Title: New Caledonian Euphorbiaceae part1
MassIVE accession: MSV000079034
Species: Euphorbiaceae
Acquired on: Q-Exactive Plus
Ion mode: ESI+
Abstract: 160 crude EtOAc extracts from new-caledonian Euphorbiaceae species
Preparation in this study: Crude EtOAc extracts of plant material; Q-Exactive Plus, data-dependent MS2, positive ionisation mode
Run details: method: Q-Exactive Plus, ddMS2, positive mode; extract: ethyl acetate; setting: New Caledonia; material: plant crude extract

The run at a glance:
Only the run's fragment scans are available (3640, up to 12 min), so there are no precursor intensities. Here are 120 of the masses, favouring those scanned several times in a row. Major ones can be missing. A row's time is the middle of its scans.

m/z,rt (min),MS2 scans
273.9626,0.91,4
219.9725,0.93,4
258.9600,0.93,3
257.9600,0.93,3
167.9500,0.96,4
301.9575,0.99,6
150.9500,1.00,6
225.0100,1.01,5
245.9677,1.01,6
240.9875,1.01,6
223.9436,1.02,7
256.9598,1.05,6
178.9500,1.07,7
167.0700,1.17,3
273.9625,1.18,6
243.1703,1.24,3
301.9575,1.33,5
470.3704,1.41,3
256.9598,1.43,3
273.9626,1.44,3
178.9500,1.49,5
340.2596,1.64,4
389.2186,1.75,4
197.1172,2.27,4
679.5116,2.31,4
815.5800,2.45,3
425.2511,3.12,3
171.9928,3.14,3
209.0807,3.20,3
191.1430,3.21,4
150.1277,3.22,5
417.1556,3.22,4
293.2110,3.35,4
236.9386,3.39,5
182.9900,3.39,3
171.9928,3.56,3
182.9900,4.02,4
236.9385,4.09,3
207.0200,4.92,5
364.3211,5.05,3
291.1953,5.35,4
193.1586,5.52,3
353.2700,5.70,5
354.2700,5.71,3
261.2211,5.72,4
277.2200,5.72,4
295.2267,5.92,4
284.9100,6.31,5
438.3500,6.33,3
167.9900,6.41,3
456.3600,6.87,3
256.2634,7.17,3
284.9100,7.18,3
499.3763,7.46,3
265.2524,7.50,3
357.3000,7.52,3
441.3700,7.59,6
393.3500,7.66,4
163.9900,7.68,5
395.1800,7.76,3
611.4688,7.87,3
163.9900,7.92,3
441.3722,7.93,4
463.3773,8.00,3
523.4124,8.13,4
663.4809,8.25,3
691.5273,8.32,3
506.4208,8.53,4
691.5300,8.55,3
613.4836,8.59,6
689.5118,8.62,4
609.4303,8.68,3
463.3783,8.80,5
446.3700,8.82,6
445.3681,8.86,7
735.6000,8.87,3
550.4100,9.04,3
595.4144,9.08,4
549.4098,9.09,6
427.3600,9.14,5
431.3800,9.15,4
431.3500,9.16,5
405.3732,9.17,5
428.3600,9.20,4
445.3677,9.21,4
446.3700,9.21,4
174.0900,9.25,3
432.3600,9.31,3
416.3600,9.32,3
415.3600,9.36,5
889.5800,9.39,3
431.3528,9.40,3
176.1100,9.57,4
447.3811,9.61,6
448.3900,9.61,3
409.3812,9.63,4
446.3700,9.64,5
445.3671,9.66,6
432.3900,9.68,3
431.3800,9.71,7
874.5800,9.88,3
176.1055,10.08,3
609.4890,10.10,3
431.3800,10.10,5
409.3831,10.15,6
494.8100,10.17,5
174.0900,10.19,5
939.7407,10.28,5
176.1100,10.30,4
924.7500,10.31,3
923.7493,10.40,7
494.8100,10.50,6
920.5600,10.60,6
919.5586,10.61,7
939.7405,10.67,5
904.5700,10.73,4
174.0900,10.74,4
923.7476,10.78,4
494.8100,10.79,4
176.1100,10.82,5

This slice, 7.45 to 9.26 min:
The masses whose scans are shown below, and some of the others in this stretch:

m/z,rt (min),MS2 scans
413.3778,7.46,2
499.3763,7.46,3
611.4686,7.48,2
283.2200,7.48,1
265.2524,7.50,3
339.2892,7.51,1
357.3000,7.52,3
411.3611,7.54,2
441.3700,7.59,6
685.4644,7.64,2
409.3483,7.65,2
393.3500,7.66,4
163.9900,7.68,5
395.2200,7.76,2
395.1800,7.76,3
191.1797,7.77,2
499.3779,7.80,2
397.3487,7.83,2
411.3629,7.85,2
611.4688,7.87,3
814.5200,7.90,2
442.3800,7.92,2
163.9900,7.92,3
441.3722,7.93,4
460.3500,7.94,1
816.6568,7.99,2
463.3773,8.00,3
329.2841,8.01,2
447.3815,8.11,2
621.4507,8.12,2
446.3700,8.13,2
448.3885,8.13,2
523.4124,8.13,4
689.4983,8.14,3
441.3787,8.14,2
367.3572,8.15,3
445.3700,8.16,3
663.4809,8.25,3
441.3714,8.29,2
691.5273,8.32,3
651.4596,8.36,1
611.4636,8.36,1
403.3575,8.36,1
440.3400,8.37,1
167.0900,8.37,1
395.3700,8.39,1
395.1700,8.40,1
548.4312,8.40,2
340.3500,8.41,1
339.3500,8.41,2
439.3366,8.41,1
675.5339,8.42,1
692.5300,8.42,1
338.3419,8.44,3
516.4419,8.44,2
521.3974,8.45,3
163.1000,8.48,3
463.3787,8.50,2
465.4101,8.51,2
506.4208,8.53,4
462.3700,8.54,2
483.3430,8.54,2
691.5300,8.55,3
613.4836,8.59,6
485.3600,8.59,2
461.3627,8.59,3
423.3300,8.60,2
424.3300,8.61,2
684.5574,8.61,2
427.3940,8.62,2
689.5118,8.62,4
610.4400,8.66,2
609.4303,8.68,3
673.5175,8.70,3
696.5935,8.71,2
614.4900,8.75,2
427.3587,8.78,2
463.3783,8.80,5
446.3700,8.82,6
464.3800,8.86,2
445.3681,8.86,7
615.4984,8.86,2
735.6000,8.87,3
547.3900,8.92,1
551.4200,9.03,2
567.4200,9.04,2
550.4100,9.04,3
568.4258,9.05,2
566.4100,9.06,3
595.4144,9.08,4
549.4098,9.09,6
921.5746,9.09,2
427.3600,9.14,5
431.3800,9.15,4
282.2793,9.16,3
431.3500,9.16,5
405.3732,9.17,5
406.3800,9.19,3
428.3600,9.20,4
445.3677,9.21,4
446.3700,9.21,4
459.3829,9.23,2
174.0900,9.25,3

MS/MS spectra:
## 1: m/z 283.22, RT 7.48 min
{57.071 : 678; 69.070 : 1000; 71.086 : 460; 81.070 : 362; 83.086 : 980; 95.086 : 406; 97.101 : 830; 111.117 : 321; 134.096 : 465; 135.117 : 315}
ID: Small ions: 97.101 C7H13+, 95.086 C7H11+, 83.086 C6H11+, 71.086 C5H11+, 69.070 C5H9+.

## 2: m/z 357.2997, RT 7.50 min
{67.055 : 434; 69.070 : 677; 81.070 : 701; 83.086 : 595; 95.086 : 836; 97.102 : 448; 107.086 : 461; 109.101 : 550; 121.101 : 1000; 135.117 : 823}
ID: Fragments: 135.117 C10H15+, 95.086 C7H11+. C21H40O4, seen as [M+H]+: MG 18:1.

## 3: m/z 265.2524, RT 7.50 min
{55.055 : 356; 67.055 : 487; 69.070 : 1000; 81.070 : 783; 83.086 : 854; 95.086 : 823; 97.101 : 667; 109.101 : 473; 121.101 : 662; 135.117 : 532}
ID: Fragment formulas: 95.086 C7H11+, 83.086 C6H11+, 69.070 C5H9+. C18H34O2, seen as [M+H-H2O]+: FA 18:1. Compound class: fatty acid.

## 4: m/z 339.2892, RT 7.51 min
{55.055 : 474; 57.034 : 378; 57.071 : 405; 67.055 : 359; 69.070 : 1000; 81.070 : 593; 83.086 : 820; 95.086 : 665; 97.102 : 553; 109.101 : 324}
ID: Appears at about the same time as scan 2, and together they fit one molecule, C21H40O4, as [M+H]+ there and [M+H-H2O]+ here. Assigned ions: 95.086 C7H11+, 83.086 C6H11+, 81.070 C6H9+, 69.070 C5H9+. [M+H-H2O]+ of MG 18:1, C21H40O4; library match, given at the level the spectrum supports.

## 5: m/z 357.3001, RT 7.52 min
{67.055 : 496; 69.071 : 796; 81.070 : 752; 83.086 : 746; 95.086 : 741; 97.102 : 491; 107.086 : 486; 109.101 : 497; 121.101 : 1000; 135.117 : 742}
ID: Fragment formulas: 81.070 C6H9+, 69.071 C5H9+. [M+H]+ of MG 18:1, C21H40O4; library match, given at the level the spectrum supports.

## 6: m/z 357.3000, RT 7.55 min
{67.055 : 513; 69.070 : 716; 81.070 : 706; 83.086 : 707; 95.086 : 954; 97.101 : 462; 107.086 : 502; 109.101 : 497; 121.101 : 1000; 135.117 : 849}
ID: Fragment formulas: 135.117 C10H15+, 95.086 C7H11+, 83.086 C6H11+, 81.070 C6H9+, 69.070 C5H9+, 67.055 C5H7+. Lipid MG 18:1 (C21H40O4, [M+H]+), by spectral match. Double-bond position and branching are not determined.

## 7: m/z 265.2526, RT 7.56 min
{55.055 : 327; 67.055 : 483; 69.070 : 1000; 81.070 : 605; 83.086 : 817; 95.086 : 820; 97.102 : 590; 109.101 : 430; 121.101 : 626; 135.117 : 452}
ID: Fragment formulas: 95.086 C7H11+, 83.086 C6H11+, 81.070 C6H9+, 69.070 C5H9+. Lipid FA 18:1 (C18H34O2, [M+H-H2O]+), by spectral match.

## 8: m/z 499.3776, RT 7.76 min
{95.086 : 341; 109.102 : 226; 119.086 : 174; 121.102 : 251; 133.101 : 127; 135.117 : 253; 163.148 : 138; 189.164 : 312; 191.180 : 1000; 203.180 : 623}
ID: Assigned product ions: 203.180 C15H23+, 191.180 C14H23+, 95.086 C7H11+. Neutral formula C32H50O4 ([M+H]+); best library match Ursolic acid 3-acetate, SMILES CC(=O)OC1CCC2(C)C(CCC3(C)C2CC=C2C4C(C)C(C)CCC4(C(=O)O)CCC23C)C1(C)C. Alternative with the same formula: Oleanolic acid 3-acetate (CC(=O)OC1CCC2(C)C(CCC3(C)C2CC=C2C4CC(C)(C)CCC4(C(=O)O)CCC23C)C1(C)C).

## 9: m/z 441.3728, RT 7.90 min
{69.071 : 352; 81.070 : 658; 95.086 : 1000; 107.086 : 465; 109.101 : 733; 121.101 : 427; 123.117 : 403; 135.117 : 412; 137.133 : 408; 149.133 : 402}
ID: Assigned ions: 135.117 C10H15+, 123.117 C9H15+, 109.101 C8H13+, 107.086 C8H11+, 95.086 C7H11+, 81.070 C6H9+. [M+H-2H2O]+, C30H52O4, C1CC2(C)C(C(O)CC3(C)C2CC(O)C2C(C(C)(O)CCC=C(C)C)CCC23C)C(C)(C)C1O, Protopanaxatriol [level 2]. Compound class: Lipids and lipid-like molecules / Prenol lipids.

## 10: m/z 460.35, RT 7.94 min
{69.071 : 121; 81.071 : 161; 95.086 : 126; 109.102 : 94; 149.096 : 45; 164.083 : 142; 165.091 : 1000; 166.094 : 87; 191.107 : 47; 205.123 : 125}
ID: Best ion formula, uncertain: C29H47O4+. What was isolated is the M+1 isotope of that ion. Confidence 0.83.

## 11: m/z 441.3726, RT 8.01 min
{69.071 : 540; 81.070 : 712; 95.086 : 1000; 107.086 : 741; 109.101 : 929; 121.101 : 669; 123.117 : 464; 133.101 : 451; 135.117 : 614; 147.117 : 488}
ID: Fragment formulas: 135.117 C10H15+, 109.101 C8H13+, 107.086 C8H11+, 95.086 C7H11+, 81.070 C6H9+, 69.071 C5H9+. [M+H-2H2O]+, C30H52O4, CC(C)=CCCC(C)(O)C1CCC2(C)C1C(O)CC1C3(C)CCC(O)C(C)(C)C3C(O)CC12C, Protopanaxatriol [level 2]. Class: Lipids and lipid-like molecules > Prenol lipids.

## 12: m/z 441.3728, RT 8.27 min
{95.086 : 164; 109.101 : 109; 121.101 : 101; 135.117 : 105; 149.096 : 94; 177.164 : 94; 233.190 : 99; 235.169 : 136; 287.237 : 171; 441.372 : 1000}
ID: Fragments: 287.237 C20H31O+, 235.169 C15H23O2+, 95.086 C7H11+. Level 2: 11-oxo-alpha-amyrin | C30H48O2 | [M+H]+ | OC1CCC2(C)C(CCC3(C)C2C(=O)C=C2C4C(C)C(C)CCC4(C)CCC23C)C1(C)C. (Lipids and lipid-like molecules > Prenol lipids)

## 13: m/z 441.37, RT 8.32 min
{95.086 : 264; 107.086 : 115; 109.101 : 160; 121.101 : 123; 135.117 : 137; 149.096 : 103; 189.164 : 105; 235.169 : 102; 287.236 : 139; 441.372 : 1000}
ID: Small ions: 149.096 C10H13O+, 135.117 C10H15+, 109.101 C8H13+, 107.086 C8H11+, 95.086 C7H11+.

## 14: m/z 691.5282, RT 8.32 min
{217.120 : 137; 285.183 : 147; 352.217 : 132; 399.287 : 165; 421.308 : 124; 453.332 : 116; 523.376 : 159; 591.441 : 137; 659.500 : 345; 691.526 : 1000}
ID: Not annotated.

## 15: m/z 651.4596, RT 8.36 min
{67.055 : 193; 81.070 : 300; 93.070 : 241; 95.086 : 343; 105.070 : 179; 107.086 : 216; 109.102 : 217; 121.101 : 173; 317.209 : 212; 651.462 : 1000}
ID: Small ions: 109.102 C8H13+, 107.086 C8H11+, 95.086 C7H11+, 93.070 C7H9+, 81.070 C6H9+.

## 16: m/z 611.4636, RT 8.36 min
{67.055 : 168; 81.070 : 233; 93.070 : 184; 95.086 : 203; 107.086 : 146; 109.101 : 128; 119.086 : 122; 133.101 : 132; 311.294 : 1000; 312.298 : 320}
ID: Small ions: 133.101 C10H13+, 107.086 C8H11+, 95.086 C7H11+, 93.070 C7H9+, 81.070 C6H9+.

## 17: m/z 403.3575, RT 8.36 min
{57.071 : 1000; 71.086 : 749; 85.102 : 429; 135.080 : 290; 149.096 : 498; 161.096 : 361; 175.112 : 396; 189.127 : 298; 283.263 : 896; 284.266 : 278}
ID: Small ions: 161.096 C11H13O+, 149.096 C10H13O+, 135.080 C9H11O+, 85.102 C6H13+, 71.086 C5H11+.

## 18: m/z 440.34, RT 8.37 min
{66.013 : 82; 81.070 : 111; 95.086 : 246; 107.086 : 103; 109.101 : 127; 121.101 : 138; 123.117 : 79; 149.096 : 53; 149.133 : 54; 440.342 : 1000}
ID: Small ions: 123.117 C9H15+, 109.101 C8H13+, 107.086 C8H11+, 95.086 C7H11+, 81.070 C6H9+.

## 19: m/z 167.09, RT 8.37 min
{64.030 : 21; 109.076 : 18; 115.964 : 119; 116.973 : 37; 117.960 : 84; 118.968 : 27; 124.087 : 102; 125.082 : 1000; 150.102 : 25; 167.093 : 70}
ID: Small ions: 125.082 C5H9N4+.

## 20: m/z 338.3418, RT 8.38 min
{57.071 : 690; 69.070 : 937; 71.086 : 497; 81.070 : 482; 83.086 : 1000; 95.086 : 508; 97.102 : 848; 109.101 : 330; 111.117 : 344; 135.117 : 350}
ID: Small ions: 97.102 C7H13+, 95.086 C7H11+, 83.086 C6H11+, 81.070 C6H9+, 71.086 C5H11+.

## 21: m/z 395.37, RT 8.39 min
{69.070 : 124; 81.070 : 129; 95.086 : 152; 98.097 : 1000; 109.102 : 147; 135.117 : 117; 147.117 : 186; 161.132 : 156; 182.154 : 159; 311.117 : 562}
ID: Small ions: 161.132 C12H17+, 147.117 C11H15+, 109.102 C8H13+, 98.097 C6H12N+, 95.086 C7H11+.

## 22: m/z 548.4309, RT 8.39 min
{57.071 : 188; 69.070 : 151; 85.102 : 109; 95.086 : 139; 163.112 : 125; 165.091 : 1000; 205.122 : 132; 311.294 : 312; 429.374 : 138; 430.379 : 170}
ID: Small ions: 163.112 C11H15O+, 95.086 C7H11+.

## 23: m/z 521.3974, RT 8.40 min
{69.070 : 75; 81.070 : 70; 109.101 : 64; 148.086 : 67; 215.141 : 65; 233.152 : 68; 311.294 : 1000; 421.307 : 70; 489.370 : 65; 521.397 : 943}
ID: Small ions: 109.101 C8H13+, 81.070 C6H9+, 69.070 C5H9+.

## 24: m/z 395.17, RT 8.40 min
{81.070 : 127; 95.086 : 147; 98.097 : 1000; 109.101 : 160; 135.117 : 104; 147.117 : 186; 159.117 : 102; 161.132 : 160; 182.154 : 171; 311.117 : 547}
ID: Small ions: 161.132 C12H17+, 147.117 C11H15+, 109.101 C8H13+, 98.097 C6H12N+, 95.086 C7H11+.

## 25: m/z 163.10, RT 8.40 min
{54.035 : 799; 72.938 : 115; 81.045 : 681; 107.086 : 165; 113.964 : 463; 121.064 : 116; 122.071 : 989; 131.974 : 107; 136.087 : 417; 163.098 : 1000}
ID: Small ions: 122.071 C6H8N3+, 107.086 C8H11+, 81.045 C4H5N2+.

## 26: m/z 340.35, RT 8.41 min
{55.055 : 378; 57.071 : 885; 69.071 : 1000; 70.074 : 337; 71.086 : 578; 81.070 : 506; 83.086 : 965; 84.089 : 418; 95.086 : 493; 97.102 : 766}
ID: Small ions: 97.102 C7H13+, 95.086 C7H11+, 83.086 C6H11+, 81.070 C6H9+.

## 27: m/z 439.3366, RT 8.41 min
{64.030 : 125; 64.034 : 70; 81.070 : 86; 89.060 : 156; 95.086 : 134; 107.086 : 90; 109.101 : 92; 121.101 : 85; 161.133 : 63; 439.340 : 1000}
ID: Small ions: 109.101 C8H13+, 107.086 C8H11+, 95.086 C7H11+, 89.060 C4H9O2+, 81.070 C6H9+. Often a marker: 89.060 (polyethylene glycol unit); isomers are possible.

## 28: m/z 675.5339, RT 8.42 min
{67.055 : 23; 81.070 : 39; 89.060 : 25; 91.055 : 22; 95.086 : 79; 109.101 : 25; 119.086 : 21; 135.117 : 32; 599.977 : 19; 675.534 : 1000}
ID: Small ions: 135.117 C10H15+, 109.101 C8H13+, 95.086 C7H11+, 89.060 C4H9O2+, 81.070 C6H9+. Often a marker: 89.060 (polyethylene glycol unit); isomers are possible.

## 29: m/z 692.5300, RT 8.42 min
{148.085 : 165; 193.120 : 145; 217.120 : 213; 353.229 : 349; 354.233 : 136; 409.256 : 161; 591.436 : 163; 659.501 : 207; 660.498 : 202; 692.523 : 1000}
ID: No confident match or formula.

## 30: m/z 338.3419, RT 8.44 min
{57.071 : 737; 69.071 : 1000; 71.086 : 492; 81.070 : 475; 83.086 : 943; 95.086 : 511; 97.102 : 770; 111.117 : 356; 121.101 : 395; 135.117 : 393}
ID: Assigned product ions: 97.102 C7H13+, 95.086 C7H11+, 83.086 C6H11+, 71.086 C5H11+, 69.071 C5H9+, 57.071 C4H9+. C22H43NO, seen as [M+H]+: FA 22:1 amide. (fatty acid amide)

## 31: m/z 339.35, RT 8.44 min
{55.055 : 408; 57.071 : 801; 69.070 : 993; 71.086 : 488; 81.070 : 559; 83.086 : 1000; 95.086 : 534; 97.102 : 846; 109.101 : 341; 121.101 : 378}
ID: Small ions: 97.102 C7H13+, 95.086 C7H11+, 83.086 C6H11+, 81.070 C6H9+, 69.070 C5H9+.

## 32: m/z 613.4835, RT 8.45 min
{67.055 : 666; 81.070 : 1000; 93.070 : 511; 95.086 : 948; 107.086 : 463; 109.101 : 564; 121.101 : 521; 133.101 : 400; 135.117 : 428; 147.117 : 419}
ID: Assigned ions: 109.101 C8H13+, 107.086 C8H11+, 95.086 C7H11+, 93.070 C7H9+, 81.070 C6H9+, 67.055 C5H7+. DG 36:6, C39H64O5, [M+H]+ (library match).

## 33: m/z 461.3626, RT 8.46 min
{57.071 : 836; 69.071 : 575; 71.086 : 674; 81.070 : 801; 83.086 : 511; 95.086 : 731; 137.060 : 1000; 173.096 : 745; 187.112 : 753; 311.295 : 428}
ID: Small ions: 95.086 C7H11+, 83.086 C6H11+, 81.070 C6H9+.

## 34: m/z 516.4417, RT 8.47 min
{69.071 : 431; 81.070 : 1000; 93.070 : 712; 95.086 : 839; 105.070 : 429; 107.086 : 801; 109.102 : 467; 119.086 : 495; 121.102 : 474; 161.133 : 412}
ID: Small ions: 119.086 C9H11+, 107.086 C8H11+, 95.086 C7H11+, 93.070 C7H9+, 81.070 C6H9+.

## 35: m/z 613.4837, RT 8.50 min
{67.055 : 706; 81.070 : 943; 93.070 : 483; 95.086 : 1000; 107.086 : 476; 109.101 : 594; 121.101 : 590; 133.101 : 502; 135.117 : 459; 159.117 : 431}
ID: Fragment formulas: 109.101 C8H13+, 95.086 C7H11+, 81.070 C6H9+, 67.055 C5H7+. C39H64O5, seen as [M+H]+: DG 36:6. Sum composition; the individual chains are not resolved. Belongs to diacylglycerol.

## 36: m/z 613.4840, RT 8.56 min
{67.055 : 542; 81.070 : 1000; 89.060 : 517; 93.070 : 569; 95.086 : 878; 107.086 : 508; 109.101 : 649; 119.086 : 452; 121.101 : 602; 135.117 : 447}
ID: [M+H]+ of DG 36:6, C39H64O5; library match, given at the level the spectrum supports. Sum composition; the individual chains are not resolved.

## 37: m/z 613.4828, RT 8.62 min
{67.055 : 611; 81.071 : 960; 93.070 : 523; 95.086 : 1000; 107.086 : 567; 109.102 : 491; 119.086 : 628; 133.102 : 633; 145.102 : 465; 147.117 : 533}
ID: Fragment formulas: 133.102 C10H13+, 119.086 C9H11+, 95.086 C7H11+, 81.071 C6H9+. [M+H]+ of DG 36:6, C39H64O5; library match, given at the level the spectrum supports.

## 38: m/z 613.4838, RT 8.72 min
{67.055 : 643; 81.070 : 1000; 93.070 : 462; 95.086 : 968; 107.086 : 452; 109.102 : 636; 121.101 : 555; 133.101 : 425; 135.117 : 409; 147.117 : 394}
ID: Fragment formulas: 95.086 C7H11+, 81.070 C6H9+. Lipid DG 36:6 (C39H64O5, [M+H]+), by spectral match. Sum composition; the individual chains are not resolved. Class: diacylglycerol.

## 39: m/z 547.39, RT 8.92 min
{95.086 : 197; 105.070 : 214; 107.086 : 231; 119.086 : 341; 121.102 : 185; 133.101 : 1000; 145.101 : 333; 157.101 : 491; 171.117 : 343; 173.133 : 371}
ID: Small ions: 173.133 C13H17+, 171.117 C13H15+, 157.101 C12H13+, 133.101 C10H13+, 119.086 C9H11+.

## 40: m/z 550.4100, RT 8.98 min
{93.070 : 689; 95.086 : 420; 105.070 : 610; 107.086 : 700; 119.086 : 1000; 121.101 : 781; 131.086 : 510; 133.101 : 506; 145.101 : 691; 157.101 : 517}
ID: Peaks explained: 119.086 C9H11+, 107.086 C8H11+. Formula C32H52O6, ion [M+NH4]+. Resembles alisol A 24-acetate (CC(=O)OC(C(O)CC(C)C1=C2CC(O)C3C4(C)CCC(=O)C(C)(C)C4CCC3(C)C2(C)CC1)C(C)(C)O) but not peak for peak; possibly an isomer.

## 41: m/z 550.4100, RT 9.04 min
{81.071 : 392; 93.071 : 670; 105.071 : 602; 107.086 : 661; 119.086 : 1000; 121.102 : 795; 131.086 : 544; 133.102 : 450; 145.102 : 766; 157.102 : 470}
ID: Assigned product ions: 145.102 C11H13+, 119.086 C9H11+. [M+NH4]+ of C32H52O6. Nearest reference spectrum alisol A 24-acetate, C12C(O)CC3=C(C(C)CC(O)C(OC(C)=O)C(C)(C)O)CCC3(C)C1(C)CCC1C(C)(C)C(=O)CCC12C; the fit is partial, so an isomer is as likely.

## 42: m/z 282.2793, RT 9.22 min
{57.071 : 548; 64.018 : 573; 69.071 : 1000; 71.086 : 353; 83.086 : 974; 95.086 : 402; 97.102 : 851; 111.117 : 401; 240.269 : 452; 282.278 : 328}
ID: Assigned product ions: 97.102 C7H13+, 83.086 C6H11+, 69.071 C5H9+. Lipid FA 18:1 amide (C18H35NO, [M+H]+), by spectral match. (fatty acid amide)

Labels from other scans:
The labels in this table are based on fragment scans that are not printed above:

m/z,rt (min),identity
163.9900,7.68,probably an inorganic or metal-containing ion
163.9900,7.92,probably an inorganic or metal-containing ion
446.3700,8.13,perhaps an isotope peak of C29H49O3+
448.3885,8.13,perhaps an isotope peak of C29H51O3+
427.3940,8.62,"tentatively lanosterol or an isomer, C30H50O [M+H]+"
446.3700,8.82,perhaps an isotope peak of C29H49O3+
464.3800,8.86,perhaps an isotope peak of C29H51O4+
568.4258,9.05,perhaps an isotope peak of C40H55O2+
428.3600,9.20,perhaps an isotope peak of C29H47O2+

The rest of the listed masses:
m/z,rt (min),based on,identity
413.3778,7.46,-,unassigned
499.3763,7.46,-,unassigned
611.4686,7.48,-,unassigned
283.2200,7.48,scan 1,unassigned
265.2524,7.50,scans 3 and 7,"putatively FA 18:1, C18H34O2 [M+H-H2O]+"
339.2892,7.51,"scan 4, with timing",probably [M+H-H2O]+ of the molecule that gives 357.3000 (putatively MG 18:1)
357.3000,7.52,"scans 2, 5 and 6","putatively MG 18:1, C21H40O4 [M+H]+"
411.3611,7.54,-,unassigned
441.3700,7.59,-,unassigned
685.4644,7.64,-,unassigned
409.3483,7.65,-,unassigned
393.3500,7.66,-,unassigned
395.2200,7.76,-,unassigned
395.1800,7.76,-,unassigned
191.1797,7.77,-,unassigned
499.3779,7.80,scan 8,"putatively Ursolic acid 3-acetate or an isomer, C32H50O4 [M+H]+"
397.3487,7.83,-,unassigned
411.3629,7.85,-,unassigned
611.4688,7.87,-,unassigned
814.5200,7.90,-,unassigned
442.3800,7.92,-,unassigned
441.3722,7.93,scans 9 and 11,"putatively Protopanaxatriol, C30H52O4 [M+H-2H2O]+"
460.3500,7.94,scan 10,perhaps an isotope peak of C29H47O4+
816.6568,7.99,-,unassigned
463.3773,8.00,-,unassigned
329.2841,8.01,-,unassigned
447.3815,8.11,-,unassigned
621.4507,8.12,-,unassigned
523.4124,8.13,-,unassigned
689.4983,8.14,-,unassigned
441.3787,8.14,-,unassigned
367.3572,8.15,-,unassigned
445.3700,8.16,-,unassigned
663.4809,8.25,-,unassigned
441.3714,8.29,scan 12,"putatively 11-oxo-alpha-amyrin, C30H48O2 [M+H]+"
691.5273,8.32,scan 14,unassigned
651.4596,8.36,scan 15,unassigned
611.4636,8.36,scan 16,unassigned
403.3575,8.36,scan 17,unassigned
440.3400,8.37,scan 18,unassigned
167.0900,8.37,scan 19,unassigned
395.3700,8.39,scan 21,unassigned
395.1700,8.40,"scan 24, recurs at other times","unassigned (perhaps background, or a peak's tail)"
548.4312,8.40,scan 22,unassigned
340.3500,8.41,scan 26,unassigned
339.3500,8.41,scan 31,unassigned
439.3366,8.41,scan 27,unassigned
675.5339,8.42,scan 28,unassigned
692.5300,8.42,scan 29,unassigned
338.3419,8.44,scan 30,"putatively FA 22:1 amide, C22H43NO [M+H]+, usually a lab contaminant"
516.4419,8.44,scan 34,unassigned
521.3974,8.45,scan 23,unassigned
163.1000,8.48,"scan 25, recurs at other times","unassigned (perhaps background, or a peak's tail)"
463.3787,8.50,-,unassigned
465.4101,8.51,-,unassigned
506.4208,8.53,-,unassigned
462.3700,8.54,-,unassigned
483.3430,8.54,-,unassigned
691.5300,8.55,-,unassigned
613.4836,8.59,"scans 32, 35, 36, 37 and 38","putatively DG 36:6, C39H64O5 [M+H]+"
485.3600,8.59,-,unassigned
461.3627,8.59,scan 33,unassigned
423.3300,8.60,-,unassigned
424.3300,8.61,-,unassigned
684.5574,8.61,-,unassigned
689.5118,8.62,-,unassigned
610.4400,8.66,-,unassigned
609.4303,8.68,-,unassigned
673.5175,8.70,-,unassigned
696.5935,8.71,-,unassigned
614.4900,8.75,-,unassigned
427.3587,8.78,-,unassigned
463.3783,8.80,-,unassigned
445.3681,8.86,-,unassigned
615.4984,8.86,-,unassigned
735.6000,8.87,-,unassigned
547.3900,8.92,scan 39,unassigned
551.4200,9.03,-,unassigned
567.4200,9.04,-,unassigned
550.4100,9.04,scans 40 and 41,"tentatively alisol A 24-acetate or an isomer, C32H52O6 [M+NH4]+"
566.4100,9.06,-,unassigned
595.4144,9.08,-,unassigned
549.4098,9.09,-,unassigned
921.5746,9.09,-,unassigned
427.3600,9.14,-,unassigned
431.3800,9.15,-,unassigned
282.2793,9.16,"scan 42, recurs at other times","putatively FA 18:1 amide, C18H35NO [M+H]+, usually a lab contaminant (perhaps background, or a peak's tail)"
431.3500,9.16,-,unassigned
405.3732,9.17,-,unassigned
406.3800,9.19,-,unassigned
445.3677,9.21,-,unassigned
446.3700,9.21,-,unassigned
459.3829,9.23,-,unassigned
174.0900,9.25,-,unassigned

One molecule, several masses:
- At 7.52 min, 2 masses probably come from one molecule, putatively MG 18:1 (C21H40O4): 357.3000 [M+H]+ and 339.2892 [M+H-H2O]+.